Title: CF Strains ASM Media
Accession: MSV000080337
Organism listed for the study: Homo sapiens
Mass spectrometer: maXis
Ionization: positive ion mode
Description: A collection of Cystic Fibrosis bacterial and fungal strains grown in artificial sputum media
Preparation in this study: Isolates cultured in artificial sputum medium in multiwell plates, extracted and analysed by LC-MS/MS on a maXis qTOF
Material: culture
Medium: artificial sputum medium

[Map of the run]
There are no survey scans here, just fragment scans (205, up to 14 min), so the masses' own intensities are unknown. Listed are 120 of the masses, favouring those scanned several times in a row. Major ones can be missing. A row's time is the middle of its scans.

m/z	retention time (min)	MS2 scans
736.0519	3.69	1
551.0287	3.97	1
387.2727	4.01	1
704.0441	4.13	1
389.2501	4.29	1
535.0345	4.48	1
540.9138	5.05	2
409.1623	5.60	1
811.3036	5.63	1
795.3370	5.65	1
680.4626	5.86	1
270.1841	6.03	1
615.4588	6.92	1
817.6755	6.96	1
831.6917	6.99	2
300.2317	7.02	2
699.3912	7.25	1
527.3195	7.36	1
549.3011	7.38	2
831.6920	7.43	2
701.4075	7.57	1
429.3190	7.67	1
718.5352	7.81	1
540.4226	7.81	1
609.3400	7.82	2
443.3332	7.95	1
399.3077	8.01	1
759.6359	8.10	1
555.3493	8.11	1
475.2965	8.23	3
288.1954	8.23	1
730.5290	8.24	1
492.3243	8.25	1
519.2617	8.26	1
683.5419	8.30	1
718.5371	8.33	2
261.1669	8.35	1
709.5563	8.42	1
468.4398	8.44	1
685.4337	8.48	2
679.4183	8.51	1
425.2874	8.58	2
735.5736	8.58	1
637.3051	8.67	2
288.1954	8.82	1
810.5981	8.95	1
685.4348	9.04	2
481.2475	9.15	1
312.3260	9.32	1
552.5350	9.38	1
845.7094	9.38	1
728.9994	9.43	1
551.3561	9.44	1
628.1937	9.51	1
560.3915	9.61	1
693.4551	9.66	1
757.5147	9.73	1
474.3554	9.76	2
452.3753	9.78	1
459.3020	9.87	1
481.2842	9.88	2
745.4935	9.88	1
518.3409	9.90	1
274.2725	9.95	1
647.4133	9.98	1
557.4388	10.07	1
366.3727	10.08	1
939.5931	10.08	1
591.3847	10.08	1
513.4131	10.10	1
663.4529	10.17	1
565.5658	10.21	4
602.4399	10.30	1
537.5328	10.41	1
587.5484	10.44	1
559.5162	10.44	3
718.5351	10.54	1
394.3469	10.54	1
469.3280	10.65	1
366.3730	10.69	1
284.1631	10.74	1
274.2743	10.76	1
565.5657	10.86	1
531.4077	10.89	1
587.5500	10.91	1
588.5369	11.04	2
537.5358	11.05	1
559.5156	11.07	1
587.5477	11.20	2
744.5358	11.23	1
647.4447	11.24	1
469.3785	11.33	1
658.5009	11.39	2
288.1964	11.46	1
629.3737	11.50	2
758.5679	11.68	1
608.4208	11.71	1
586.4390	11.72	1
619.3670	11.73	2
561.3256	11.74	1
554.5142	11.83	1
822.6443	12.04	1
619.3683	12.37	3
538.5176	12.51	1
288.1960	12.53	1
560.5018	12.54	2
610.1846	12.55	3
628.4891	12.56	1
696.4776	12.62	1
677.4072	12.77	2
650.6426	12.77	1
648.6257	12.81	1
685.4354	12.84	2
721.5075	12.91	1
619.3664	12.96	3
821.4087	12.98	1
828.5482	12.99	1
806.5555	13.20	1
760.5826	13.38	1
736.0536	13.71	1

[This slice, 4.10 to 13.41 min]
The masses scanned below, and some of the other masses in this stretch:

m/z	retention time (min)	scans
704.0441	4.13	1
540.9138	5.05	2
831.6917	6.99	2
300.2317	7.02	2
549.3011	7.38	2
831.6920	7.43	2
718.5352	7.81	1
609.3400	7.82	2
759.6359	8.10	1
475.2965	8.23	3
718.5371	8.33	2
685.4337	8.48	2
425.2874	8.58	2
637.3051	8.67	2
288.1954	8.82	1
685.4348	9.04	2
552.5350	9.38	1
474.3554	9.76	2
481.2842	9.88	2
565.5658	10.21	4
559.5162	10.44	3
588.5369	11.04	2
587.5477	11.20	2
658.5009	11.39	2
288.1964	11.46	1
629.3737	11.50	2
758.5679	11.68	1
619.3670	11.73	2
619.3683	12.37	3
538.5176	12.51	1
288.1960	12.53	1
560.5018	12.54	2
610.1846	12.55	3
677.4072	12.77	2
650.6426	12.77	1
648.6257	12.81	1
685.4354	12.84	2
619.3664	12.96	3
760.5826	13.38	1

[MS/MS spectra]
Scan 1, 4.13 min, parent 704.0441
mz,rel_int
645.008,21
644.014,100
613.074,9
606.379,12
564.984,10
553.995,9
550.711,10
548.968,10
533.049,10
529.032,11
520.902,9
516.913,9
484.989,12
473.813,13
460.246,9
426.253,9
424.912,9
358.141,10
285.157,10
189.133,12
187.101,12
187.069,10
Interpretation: Ion C19H22ClF3N3O20+; neutral C19H21ClF3N3O20, RDBE 9; structure open.
Fragment ions:
645.008 C17H17ClF3N2O19+ loss of C2H5NO
644.014 C18H18ClF3NO19+ loss of CH4N2O
516.913 C11H5ClF3O18+
187.101 C9H16ClN2+

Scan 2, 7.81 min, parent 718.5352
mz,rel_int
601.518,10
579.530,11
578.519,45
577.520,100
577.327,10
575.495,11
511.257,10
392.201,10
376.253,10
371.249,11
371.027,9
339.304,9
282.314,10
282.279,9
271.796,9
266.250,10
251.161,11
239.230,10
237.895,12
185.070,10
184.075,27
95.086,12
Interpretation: Ion formula C39H77NO8P+; adduct and structure open. Likely class: Glycerophospholipids.
Fragment ions:
577.520 C37H69O4+
339.304 C25H39+
282.314 C19H40N+
282.279 C18H36NO+
95.086 C7H11+

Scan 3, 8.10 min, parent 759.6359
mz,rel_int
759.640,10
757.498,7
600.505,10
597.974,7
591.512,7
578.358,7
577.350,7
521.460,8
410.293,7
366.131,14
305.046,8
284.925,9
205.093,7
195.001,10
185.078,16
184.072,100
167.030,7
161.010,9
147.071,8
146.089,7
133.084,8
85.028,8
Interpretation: SM 38:1;O2, C43H87N2O6P, [M+H]+; sphingomyelin by its class-specific fragments.
Fragment ions:
759.640 C43H88N2O6P+ precursor
591.512 C34H72O5P+
184.072 C5H15NO4P+
85.028 C4H5O2+

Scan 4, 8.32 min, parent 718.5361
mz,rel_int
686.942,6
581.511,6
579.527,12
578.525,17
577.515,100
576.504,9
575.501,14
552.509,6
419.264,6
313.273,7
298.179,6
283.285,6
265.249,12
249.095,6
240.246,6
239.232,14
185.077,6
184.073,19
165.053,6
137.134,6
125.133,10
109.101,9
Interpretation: Ion formula C39H77NO8P+; adduct and structure open. Likely class: Glycerophospholipids.
Fragment ions:
578.525 C33H73NO4P+
575.501 C37H67O4+
313.273 C19H37O3+
184.073 C5H15NO4P+
125.133 C9H17+
109.101 C8H13+

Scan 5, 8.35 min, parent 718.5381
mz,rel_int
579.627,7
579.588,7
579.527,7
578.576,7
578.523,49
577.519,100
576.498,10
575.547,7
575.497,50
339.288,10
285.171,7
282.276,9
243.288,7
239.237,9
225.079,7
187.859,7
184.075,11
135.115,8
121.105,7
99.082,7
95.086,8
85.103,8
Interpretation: Ion formula C39H77NO8P+; adduct and structure open. Likely class: Glycerophospholipids.
Fragment ions:
577.519 C37H69O4+
339.288 C21H39O3+
285.171 C15H25O5+
239.237 C16H31O+
184.075 C12H10NO+
99.082 C6H11O+
95.086 C7H11+
85.103 C6H13+

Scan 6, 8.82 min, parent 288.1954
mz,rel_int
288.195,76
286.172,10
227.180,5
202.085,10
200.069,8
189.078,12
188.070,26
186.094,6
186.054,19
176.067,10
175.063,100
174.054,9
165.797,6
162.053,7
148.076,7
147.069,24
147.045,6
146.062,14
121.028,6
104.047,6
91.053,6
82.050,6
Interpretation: Ion formula C18H26NO2+; adduct and structure open. Likely class: Quinolines and derivatives.
Fragment ions:
288.195 C18H26NO2+ precursor
227.180 C17H23+ loss of CH3NO2
202.085 C12H12NO2+ loss of C6H14
188.070 C11H10NO2+
174.054 C10H8NO2+
148.076 C9H10NO+
147.045 C9H7O2+
121.028 C7H5O2+
91.053 C7H7+

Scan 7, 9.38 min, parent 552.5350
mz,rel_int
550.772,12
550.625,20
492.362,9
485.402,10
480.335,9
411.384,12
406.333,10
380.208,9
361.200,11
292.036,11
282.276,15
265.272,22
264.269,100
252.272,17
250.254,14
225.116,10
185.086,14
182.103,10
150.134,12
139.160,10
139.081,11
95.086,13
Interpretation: Level 3: Cer 18:1;O2/17:0 | C35H69NO3 | [M+H]+.
Fragment ions:
411.384 C26H51O3+
264.269 C18H34N+
250.254 C17H32N+
95.086 C7H11+

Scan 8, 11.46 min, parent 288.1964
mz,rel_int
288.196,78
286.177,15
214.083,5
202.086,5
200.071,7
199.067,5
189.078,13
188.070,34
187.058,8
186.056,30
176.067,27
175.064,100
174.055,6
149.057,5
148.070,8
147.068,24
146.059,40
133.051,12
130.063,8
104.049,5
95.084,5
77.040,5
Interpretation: Ion formula C18H26NO2+; adduct and structure open. Likely class: Quinolines and derivatives.
Fragment ions:
288.196 C18H26NO2+ precursor
202.086 C12H12NO2+ loss of C6H14
188.070 C11H10NO2+
174.055 C10H8NO2+
146.059 C9H8NO+
104.049 C7H6N+
95.084 C7H11+

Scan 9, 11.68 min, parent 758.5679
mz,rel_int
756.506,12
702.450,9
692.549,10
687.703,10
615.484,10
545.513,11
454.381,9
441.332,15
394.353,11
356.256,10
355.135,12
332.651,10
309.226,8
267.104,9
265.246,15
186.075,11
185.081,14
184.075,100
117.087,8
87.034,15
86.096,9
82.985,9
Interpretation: Ion formula C42H81NO8P+; adduct and structure open. Likely class: Glycerophospholipids.
Fragment ions:
545.513 C33H69O5+
441.332 C22H50O6P+
186.075 C8H12NO4+
185.081 C9H13O4+
86.096 C5H12N+

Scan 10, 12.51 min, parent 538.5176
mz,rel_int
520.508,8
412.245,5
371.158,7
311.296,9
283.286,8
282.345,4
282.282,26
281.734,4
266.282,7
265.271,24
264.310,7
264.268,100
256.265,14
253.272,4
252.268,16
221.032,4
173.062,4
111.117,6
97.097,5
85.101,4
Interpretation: Lipid: Cer 18:1;O2/16:0 (C34H67NO3, [M+H]+). Double-bond positions are not determined.
Fragment ions:
520.508 C34H66NO2+ loss of H2O
311.296 C20H39O2+
264.268 C18H34N+
256.265 C16H34NO+
252.268 C17H34N+
111.117 C8H15+
85.101 C6H13+

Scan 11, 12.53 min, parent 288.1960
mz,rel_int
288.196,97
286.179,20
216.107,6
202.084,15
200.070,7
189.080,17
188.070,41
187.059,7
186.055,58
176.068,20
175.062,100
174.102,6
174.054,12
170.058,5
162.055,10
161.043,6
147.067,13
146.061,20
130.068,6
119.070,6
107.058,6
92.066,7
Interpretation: Ion formula C18H26NO2+; adduct and structure open. Likely class: Quinolines and derivatives.
Fragment ions:
288.196 C18H26NO2+ precursor
188.070 C11H10NO2+
174.054 C10H8NO2+
162.055 C9H8NO2+
146.061 C9H8NO+

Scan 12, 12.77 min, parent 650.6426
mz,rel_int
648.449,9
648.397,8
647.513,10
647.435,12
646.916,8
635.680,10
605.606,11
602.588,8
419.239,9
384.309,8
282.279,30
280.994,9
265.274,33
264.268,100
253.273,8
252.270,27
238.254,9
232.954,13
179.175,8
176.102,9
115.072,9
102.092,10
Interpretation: ceramide; Cer 18:1;O2/24:0; C42H83NO3; [M+H]+.
Fragment ions:
602.588 C40H76NO2+
282.279 C18H36NO+
264.268 C18H34N+
252.270 C17H34N+
238.254 C16H32N+
102.092 C5H12NO+

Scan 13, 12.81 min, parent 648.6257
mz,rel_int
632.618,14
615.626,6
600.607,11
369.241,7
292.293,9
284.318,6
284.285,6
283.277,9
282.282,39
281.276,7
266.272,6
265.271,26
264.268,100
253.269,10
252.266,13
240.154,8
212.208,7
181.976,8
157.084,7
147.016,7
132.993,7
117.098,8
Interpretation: Lipid: Cer 18:1;O2/24:1 (C42H81NO3, [M+H]+).
Fragment ions:
600.607 C41H78NO+ loss of CH4O2
264.268 C18H34N+
252.266 C17H34N+

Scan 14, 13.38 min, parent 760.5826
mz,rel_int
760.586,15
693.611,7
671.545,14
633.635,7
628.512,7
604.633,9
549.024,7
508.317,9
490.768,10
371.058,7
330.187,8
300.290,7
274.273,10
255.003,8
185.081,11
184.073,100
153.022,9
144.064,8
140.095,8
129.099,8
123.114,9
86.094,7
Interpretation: PC 34:1, C42H82NO8P, [M+H]+; phosphatidylcholine by its class-specific fragments.
Fragment ions:
760.586 C42H83NO8P+ precursor
300.290 C18H38NO2+
274.273 C16H36NO2+
185.081 C9H13O4+
184.073 C5H15NO4P+

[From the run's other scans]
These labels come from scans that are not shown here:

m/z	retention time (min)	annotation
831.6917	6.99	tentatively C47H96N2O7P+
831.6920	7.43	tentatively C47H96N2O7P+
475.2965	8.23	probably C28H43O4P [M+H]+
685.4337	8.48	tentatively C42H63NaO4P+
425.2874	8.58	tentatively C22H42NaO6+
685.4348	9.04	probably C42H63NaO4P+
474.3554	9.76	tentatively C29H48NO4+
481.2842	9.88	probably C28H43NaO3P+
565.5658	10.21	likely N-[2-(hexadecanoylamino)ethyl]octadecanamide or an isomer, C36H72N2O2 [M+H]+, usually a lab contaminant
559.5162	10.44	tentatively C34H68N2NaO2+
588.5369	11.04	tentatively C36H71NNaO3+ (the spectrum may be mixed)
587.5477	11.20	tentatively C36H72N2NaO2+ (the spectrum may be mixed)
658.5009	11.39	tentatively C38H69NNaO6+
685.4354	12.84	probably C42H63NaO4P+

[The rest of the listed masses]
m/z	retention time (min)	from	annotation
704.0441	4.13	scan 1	C19H22ClF3N3O20+
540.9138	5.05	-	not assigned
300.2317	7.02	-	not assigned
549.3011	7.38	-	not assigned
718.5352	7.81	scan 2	C39H77NO8P+
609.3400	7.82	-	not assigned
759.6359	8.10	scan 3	SM 38:1;O2, C43H87N2O6P [M+H]+
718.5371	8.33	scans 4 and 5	C39H77NO8P+
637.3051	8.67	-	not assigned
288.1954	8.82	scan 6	C18H26NO2+
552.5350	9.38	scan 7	Cer 18:1;O2/17:0, C35H69NO3 [M+H]+
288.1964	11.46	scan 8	C18H26NO2+
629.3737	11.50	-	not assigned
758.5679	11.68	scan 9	C42H81NO8P+
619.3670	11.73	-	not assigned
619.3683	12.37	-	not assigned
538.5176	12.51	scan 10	Cer 18:1;O2/16:0, C34H67NO3 [M+H]+
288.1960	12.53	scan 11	C18H26NO2+
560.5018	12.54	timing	probably [M+Na]+ of the molecule that gives 538.5176 (Cer 18:1;O2/16:0)
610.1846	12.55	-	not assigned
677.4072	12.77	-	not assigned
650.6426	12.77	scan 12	Cer 18:1;O2/24:0, C42H83NO3 [M+H]+
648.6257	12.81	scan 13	Cer 18:1;O2/24:1, C42H81NO3 [M+H]+
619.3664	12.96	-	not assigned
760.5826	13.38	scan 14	PC 34:1, C42H82NO8P [M+H]+

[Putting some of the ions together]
- At 12.51 min, 2 masses probably come from one molecule, Cer 18:1;O2/16:0 (C34H67NO3): 538.5176 [M+H]+ and 560.5018 [M+Na]+.